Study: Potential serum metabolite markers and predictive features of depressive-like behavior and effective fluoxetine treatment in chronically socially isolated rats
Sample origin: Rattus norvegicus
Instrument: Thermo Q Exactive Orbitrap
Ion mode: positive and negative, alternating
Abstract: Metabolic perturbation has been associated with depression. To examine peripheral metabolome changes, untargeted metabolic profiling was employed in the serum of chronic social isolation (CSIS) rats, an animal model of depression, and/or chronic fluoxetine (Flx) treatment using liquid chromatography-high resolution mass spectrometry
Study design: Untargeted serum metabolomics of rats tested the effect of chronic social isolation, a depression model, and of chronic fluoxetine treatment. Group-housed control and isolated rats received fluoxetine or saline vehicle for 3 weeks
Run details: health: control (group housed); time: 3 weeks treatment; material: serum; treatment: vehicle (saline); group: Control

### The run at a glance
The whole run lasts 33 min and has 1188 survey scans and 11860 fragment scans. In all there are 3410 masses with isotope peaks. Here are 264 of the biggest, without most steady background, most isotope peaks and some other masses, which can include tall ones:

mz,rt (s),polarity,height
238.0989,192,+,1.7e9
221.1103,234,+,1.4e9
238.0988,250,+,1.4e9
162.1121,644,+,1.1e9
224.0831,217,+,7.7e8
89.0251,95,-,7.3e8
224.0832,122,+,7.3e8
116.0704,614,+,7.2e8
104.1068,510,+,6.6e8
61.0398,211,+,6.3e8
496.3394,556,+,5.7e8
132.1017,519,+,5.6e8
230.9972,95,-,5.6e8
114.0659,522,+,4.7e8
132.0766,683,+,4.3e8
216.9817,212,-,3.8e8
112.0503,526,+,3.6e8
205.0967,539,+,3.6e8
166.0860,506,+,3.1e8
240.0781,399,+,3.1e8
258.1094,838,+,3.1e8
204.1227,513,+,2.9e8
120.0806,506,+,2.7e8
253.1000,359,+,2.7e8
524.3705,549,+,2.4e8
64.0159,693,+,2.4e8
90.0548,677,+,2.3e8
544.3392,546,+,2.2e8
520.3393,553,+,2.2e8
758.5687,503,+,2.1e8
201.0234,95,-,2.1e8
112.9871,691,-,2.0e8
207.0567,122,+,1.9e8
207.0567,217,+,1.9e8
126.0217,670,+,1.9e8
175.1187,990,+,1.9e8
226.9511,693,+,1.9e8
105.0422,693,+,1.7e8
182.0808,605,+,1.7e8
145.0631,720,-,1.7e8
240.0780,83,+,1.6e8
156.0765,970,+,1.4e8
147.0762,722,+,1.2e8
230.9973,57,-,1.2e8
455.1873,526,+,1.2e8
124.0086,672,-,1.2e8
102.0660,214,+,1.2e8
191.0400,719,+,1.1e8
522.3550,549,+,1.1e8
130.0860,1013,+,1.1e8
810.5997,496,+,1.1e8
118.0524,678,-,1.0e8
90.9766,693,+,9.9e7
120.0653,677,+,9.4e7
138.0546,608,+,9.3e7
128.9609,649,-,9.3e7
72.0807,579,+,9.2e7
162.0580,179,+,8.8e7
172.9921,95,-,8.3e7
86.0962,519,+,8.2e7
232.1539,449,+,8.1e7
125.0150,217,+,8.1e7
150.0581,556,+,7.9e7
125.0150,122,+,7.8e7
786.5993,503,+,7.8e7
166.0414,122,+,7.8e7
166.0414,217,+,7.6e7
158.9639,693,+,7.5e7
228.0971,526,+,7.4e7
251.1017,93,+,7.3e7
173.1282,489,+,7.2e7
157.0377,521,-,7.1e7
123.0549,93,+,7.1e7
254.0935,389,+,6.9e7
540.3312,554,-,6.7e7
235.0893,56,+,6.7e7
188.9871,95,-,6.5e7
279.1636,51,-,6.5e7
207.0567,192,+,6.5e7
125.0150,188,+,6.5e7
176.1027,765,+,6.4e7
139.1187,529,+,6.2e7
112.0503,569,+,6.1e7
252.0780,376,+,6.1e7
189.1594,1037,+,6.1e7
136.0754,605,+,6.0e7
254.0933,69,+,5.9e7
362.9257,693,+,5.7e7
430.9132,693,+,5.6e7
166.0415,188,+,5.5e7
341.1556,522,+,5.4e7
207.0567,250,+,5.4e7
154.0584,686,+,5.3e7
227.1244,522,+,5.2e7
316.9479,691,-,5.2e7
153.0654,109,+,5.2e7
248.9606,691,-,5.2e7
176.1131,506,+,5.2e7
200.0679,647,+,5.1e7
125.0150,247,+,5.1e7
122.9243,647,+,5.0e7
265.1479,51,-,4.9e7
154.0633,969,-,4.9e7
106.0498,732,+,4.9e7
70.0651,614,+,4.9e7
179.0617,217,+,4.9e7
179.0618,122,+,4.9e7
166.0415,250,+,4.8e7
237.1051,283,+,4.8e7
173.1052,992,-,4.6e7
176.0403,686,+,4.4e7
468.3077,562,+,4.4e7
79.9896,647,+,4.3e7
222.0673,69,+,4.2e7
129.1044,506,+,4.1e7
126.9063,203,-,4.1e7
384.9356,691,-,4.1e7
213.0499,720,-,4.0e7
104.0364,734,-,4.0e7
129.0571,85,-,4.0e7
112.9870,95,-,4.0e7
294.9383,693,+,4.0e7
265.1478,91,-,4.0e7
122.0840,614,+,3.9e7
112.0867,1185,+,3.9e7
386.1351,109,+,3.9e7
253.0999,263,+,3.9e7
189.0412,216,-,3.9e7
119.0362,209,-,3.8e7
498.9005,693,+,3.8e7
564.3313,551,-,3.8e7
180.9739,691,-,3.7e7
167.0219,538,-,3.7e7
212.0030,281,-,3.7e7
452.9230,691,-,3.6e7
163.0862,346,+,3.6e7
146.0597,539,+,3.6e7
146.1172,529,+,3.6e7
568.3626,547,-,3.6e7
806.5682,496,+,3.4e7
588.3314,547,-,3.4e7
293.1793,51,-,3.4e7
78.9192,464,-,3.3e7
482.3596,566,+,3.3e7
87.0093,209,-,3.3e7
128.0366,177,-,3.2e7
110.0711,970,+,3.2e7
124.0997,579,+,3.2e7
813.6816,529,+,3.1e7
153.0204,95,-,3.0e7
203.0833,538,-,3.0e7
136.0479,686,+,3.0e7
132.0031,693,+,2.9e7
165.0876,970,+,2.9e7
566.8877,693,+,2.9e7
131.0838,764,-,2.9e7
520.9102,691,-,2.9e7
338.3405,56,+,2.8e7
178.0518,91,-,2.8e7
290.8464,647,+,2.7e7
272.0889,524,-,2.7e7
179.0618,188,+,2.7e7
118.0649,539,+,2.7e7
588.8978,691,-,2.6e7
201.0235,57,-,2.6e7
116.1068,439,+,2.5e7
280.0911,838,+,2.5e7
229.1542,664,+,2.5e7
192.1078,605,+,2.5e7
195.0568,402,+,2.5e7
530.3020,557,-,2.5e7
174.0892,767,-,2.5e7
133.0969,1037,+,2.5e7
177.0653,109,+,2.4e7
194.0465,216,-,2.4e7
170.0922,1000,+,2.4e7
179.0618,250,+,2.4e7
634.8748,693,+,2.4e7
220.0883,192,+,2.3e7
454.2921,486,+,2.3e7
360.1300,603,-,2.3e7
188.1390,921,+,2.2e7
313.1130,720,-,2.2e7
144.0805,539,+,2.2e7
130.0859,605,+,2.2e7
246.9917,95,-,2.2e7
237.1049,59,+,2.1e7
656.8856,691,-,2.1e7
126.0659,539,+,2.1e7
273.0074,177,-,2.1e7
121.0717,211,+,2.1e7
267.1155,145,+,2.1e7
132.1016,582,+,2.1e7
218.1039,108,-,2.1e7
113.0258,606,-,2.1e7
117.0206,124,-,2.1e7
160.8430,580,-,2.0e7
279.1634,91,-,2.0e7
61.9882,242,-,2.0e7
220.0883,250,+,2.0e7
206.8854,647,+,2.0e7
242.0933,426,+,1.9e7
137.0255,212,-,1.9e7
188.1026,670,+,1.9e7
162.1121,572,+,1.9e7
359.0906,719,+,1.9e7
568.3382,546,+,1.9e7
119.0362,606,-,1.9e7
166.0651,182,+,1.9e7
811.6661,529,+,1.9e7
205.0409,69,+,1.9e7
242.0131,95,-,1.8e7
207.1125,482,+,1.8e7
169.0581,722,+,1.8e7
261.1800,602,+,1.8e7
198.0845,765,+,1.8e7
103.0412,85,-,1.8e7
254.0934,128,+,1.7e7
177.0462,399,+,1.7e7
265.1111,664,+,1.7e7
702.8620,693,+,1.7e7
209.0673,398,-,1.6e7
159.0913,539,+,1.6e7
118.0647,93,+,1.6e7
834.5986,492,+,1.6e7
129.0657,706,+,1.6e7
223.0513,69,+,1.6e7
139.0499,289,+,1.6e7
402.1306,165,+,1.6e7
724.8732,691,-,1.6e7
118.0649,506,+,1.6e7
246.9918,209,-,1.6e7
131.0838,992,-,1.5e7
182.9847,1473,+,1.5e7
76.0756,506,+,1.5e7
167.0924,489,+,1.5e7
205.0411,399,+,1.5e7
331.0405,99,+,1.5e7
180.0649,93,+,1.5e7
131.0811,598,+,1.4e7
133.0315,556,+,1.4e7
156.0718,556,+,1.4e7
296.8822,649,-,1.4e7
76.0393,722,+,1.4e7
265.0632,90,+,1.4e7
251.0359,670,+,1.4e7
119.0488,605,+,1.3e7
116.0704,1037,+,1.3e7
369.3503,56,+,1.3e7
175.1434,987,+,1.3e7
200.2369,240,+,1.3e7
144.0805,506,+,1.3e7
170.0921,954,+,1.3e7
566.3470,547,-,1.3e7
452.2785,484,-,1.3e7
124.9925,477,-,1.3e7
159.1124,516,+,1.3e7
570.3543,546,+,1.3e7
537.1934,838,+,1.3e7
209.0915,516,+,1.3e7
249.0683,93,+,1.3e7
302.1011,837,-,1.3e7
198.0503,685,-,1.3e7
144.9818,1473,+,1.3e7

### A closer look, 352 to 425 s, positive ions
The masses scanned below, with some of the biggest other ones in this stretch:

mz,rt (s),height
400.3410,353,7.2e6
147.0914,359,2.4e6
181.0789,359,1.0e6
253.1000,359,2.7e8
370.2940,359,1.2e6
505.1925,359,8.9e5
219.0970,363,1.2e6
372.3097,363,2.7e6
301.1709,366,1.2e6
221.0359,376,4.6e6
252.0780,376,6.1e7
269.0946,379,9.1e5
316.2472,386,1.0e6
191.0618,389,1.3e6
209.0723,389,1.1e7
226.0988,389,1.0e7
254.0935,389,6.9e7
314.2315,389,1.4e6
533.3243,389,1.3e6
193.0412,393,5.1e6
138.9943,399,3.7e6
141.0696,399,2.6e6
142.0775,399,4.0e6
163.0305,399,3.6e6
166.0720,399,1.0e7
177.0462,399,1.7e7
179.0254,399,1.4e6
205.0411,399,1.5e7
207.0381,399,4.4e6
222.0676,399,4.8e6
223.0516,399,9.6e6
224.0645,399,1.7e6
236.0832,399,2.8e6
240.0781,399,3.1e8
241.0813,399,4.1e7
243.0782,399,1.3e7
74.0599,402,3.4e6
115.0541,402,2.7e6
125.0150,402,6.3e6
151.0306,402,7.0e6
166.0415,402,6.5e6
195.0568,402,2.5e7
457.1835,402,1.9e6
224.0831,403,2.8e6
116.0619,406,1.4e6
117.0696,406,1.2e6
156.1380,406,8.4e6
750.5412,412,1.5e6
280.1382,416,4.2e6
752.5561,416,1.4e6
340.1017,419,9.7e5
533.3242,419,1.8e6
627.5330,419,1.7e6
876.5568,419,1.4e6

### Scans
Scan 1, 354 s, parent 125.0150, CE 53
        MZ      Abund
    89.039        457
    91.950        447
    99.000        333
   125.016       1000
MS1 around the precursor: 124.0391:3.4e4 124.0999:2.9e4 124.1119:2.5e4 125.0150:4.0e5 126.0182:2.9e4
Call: Mass differences fit HCl to 89.039. Ion formula probably C7H6Cl+.

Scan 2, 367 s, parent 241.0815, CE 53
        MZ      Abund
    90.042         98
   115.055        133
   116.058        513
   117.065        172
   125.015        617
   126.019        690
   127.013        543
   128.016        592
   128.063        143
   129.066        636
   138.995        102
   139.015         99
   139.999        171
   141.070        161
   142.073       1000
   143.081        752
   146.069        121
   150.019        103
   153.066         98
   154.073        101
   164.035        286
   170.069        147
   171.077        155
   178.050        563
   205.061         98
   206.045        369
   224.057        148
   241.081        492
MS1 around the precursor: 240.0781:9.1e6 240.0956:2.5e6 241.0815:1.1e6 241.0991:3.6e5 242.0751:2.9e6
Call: Mass differences fit NH3 to 224.057, H2O + NH3 to 206.045, C3H9NO2 to 150.019. Composition C12H15ClNO2+; not identified further. What was isolated is the M+1 isotope of that ion.

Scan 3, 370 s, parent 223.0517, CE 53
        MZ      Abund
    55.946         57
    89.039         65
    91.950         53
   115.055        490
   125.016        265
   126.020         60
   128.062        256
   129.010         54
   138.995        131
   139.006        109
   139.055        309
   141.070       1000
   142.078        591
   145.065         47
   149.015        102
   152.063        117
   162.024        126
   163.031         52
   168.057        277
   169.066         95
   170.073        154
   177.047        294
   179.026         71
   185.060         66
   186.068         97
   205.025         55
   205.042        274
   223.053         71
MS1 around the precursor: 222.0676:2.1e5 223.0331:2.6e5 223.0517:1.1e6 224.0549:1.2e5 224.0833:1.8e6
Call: Composition C12H12ClO2+; not identified further.

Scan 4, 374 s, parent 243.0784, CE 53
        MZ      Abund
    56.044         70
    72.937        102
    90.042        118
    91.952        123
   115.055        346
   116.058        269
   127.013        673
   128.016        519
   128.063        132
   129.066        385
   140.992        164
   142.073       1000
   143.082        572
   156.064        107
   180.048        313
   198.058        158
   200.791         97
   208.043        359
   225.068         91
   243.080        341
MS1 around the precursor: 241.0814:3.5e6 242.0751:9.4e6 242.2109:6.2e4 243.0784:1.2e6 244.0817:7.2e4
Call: Mass differences fit H2O + NH3 to 208.043, CH3NO to 198.058. No confident formula. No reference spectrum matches.

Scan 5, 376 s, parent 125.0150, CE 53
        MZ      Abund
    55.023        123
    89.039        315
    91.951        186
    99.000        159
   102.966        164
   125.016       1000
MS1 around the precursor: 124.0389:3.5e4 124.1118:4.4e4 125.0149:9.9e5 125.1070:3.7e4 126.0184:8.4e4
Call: Appears at about the same time as scan 3, which has this ion among its fragments, so it may be a piece broken off in the ion source. Going by this scan only: Mass differences fit HCl to 89.039. Ion formula probably C7H6Cl+.

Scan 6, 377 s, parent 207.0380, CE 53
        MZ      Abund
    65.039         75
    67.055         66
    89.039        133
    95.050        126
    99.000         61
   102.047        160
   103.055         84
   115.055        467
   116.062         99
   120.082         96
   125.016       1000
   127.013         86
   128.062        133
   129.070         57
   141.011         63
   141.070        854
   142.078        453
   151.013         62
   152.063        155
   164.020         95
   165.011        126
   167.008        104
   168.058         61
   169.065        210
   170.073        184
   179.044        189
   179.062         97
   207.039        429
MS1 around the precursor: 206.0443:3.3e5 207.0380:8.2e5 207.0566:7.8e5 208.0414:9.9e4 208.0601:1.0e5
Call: Likely calcium adduct ion: CaC9H13NS+.

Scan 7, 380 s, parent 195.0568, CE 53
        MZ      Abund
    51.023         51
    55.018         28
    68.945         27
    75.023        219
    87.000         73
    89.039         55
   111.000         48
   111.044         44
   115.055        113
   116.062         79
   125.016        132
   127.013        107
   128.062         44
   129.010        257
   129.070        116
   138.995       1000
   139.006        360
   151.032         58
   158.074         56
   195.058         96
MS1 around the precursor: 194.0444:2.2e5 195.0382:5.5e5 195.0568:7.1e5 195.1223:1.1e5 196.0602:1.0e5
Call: Composition C11H12ClO+; not identified further.

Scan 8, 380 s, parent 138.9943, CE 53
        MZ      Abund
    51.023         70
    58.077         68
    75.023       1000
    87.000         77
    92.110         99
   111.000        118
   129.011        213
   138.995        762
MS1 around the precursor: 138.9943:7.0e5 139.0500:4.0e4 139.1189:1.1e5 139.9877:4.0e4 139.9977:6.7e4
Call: Ion formula probably C7H4ClO+.

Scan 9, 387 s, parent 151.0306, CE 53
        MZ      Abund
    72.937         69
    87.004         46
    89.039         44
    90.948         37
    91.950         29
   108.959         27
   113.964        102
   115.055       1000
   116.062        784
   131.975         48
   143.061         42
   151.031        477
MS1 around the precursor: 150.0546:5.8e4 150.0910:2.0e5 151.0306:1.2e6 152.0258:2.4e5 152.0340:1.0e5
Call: Composition C9H8Cl+; not identified further. Possibly formed in the source.

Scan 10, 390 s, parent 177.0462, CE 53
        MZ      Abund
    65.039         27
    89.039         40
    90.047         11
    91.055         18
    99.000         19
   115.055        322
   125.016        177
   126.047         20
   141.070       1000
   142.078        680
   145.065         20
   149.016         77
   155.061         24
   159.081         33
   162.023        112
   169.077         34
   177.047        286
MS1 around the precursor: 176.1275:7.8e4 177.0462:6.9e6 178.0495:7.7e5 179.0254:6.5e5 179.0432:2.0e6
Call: Composition C11H10Cl+; not identified further. Possibly formed in the source.

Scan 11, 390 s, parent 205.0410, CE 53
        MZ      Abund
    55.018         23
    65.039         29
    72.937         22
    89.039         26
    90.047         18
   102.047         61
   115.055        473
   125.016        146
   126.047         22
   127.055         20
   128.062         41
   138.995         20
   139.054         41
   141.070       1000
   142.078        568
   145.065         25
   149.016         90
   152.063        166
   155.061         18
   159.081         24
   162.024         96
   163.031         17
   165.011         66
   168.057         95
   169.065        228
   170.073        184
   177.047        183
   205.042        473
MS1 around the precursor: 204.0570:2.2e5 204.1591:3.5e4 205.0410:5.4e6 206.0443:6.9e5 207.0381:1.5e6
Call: This mass peaks at the same time as that of scan 3, and the two masses fit one molecule, C12H11ClO2, as [M+H]+ there and [M+H-H2O]+ here. That would make the ion C12H10ClO+.
Ranked candidates:
  Clc1ccccc1C=Cc1ccco1 as [M+H]+ (in silico) (13%)
  1-(7-chloro-1-benzofuran-2-yl)but-3-en-1-ol, C=CCC(O)c1cc2cccc(Cl)c2o1 as [M+H-H2O]+ (9%)
  2-[(E)-2-(4-chlorophenyl)ethenyl]furan, Clc1ccc(C=Cc2ccco2)cc1 as [M+H]+ (8%)
  (7-chloro-1-benzofuran-2-yl)-cyclopropylmethanol, OC(c1cc2cccc(Cl)c2o1)C1CC1 as [M+H-H2O]+ (7%)
  other (63%)

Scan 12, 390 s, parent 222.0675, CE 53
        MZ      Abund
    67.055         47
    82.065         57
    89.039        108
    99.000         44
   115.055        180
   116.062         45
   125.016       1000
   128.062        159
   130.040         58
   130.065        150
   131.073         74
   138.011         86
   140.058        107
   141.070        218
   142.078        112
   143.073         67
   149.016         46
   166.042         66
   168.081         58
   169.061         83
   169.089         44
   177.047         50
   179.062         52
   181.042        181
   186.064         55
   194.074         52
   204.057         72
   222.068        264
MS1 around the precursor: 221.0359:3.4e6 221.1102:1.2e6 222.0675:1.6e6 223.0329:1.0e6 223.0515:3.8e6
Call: Composition C12H13ClNO+; not identified further.

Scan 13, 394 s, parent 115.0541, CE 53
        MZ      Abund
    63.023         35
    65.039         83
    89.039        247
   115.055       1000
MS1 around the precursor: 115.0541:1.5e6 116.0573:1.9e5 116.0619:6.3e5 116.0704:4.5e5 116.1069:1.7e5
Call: Composition C9H7+; not identified further.

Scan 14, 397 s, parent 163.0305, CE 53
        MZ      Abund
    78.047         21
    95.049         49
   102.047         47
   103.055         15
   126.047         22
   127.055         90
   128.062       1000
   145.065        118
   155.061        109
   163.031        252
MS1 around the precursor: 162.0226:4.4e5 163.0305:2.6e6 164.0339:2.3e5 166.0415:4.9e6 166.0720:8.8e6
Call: Composition C10H8Cl+; not identified further. Possibly formed in the source.

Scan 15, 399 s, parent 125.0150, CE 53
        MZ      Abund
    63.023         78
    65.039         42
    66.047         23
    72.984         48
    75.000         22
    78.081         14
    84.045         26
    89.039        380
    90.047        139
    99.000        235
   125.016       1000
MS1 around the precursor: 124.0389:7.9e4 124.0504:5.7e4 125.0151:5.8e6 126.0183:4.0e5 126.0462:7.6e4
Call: This mass peaks at the same time as that of scan 3, whose fragments include this mass, so it may be a piece formed before the scan. Going by this scan only: Composition C7H6Cl+; not identified further.

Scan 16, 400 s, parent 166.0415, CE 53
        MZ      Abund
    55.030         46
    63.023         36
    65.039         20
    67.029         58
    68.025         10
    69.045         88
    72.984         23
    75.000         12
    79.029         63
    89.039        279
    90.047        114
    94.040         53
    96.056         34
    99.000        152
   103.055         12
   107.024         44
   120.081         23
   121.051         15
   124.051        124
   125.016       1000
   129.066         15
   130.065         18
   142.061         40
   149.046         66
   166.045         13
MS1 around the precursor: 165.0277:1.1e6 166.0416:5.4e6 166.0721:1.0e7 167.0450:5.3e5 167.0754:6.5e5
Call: Composition C9H9ClN+; not identified further. Class: Benzene and substituted derivatives.

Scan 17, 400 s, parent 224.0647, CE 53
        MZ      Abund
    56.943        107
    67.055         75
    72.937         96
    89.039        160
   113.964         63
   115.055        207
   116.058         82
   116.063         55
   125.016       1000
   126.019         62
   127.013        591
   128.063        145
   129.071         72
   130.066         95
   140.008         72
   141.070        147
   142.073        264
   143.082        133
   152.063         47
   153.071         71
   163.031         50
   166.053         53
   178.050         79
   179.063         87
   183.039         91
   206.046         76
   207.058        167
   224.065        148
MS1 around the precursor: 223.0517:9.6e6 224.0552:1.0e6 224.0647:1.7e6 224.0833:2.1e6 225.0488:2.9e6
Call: Composition C12H13ClNO+; not identified further. What was isolated is the M+2 isotope of that ion. The spectrum may be mixed.

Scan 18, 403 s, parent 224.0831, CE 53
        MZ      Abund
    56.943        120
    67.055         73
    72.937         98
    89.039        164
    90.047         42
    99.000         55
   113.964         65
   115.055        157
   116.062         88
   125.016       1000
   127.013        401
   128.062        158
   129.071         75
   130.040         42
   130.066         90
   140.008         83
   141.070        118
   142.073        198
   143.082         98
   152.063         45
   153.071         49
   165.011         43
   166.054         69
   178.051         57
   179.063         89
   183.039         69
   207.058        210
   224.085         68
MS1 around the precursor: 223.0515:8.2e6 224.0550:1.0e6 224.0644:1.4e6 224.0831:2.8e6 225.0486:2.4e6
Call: Composition C12H15ClNO+; not identified further.

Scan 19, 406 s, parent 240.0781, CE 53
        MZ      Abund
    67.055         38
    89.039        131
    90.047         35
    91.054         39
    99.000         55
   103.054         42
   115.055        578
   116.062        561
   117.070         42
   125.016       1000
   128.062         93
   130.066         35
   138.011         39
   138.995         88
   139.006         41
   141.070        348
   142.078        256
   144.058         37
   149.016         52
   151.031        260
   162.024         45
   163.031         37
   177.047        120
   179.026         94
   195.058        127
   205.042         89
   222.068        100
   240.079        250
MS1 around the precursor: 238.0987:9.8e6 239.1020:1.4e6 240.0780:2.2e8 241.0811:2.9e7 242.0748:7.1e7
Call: This mass peaks at the same time as that of scan 3, and the two masses fit one molecule, C12H11ClO2, as [M+H]+ there and [M+NH4]+ here. So this ion is probably C12H15ClNO2+.

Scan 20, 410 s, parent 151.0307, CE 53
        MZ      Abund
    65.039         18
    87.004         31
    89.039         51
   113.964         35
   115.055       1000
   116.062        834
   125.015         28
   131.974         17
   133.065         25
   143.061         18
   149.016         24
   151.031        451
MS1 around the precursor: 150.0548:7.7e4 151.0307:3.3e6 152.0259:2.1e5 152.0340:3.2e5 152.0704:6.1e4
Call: Composition C9H8Cl+; not identified further. Possibly formed in the source.

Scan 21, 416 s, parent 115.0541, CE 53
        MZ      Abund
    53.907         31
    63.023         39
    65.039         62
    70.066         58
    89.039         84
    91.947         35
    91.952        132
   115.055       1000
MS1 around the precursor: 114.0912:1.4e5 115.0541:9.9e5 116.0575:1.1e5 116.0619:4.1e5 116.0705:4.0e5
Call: No confident formula. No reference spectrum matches.

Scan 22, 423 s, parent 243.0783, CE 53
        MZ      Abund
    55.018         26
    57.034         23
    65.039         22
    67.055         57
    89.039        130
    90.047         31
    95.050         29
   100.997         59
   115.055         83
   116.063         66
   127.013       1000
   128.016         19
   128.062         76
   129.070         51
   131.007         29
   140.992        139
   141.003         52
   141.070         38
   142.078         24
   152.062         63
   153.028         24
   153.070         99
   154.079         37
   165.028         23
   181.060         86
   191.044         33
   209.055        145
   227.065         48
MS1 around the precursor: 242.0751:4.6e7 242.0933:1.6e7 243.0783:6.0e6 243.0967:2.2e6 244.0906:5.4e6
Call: No confident formula. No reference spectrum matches.

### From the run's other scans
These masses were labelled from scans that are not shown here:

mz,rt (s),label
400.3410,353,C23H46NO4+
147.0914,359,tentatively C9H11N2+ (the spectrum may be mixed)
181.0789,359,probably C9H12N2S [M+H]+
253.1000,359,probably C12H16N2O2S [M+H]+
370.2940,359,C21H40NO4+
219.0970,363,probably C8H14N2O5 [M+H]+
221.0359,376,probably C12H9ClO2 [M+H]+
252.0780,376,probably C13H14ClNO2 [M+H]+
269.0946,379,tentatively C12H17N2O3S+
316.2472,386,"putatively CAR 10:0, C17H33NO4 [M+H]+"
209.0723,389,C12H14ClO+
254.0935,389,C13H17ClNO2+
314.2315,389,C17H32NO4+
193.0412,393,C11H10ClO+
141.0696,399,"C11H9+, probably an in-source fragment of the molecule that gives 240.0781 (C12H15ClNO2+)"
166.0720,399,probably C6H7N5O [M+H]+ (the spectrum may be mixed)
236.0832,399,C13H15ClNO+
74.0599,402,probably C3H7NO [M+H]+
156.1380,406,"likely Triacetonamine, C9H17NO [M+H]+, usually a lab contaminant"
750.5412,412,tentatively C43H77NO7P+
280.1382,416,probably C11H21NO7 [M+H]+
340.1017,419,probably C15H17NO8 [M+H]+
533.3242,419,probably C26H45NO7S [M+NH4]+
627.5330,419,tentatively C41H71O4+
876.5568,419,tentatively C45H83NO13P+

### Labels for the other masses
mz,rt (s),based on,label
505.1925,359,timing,probably [2M+H]+ of the molecule that gives 253.1000 (C12H16N2O2S)
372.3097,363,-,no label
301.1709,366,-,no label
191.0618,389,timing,probably [M+H-H2O]+ of the molecule that gives 209.0723 (C12H13ClO)
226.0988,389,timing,probably [M+NH4]+ of the molecule that gives 209.0723 (C12H13ClO)
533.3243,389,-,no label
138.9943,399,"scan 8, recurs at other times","tentatively C7H4ClO+ (perhaps background, or a peak's tail)"
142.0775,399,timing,probably an in-source fragment of the molecule that gives 240.0781 (C12H15ClNO2+)
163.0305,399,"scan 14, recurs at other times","C10H8Cl+ (perhaps background, or a peak's tail)"
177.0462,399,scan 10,C11H10Cl+
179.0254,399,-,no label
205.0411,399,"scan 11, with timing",probably [M+H-H2O]+ of the molecule that gives 223.0516 (C12H11ClO2)
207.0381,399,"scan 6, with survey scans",probably an isotope peak of 205.0411
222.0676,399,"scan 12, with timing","C12H13ClNO+, probably an in-source fragment of the molecule that gives 240.0781 (C12H15ClNO2+)"
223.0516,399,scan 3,"C12H12ClO2+, which with 240.0781 and 205.0411 fits [M+H]+ of C12H11ClO2"
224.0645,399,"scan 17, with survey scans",probably an isotope peak of 222.0676
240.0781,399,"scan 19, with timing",probably [M+NH4]+ of the molecule that gives 223.0516 (C12H11ClO2)
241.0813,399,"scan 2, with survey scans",probably an isotope peak of 240.0781
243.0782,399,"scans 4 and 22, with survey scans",probably an isotope peak of 240.0781
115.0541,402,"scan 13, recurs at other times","C9H7+ (perhaps background, or a peak's tail)"
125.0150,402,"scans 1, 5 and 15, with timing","C7H6Cl+, probably an in-source fragment of the molecule that gives 240.0781 (C12H15ClNO2+)"
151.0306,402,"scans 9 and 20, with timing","C9H8Cl+, probably an in-source fragment of the molecule that gives 240.0781 (C12H15ClNO2+)"
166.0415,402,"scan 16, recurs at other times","C9H9ClN+ (perhaps background, or a peak's tail)"
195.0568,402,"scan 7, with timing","C11H12ClO+, probably an in-source fragment of the molecule that gives 240.0781 (C12H15ClNO2+)"
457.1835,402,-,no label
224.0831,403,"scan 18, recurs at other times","C12H15ClNO+ (perhaps background, or a peak's tail)"
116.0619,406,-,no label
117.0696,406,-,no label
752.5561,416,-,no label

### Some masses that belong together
- At 359 s, 2 masses probably come from one molecule, C12H16N2O2S: 253.1000 [M+H]+ and 505.1925 [2M+H]+.
- At 389 s, 3 masses probably come from one molecule, C12H13ClO: 209.0723 [M+H]+, 226.0988 [M+NH4]+ and 191.0618 [M+H-H2O]+.
- At 399 s, 3 masses probably come from one molecule, C12H11ClO2: 223.0516 [M+H]+, 240.0781 [M+NH4]+ and 205.0411 [M+H-H2O]+.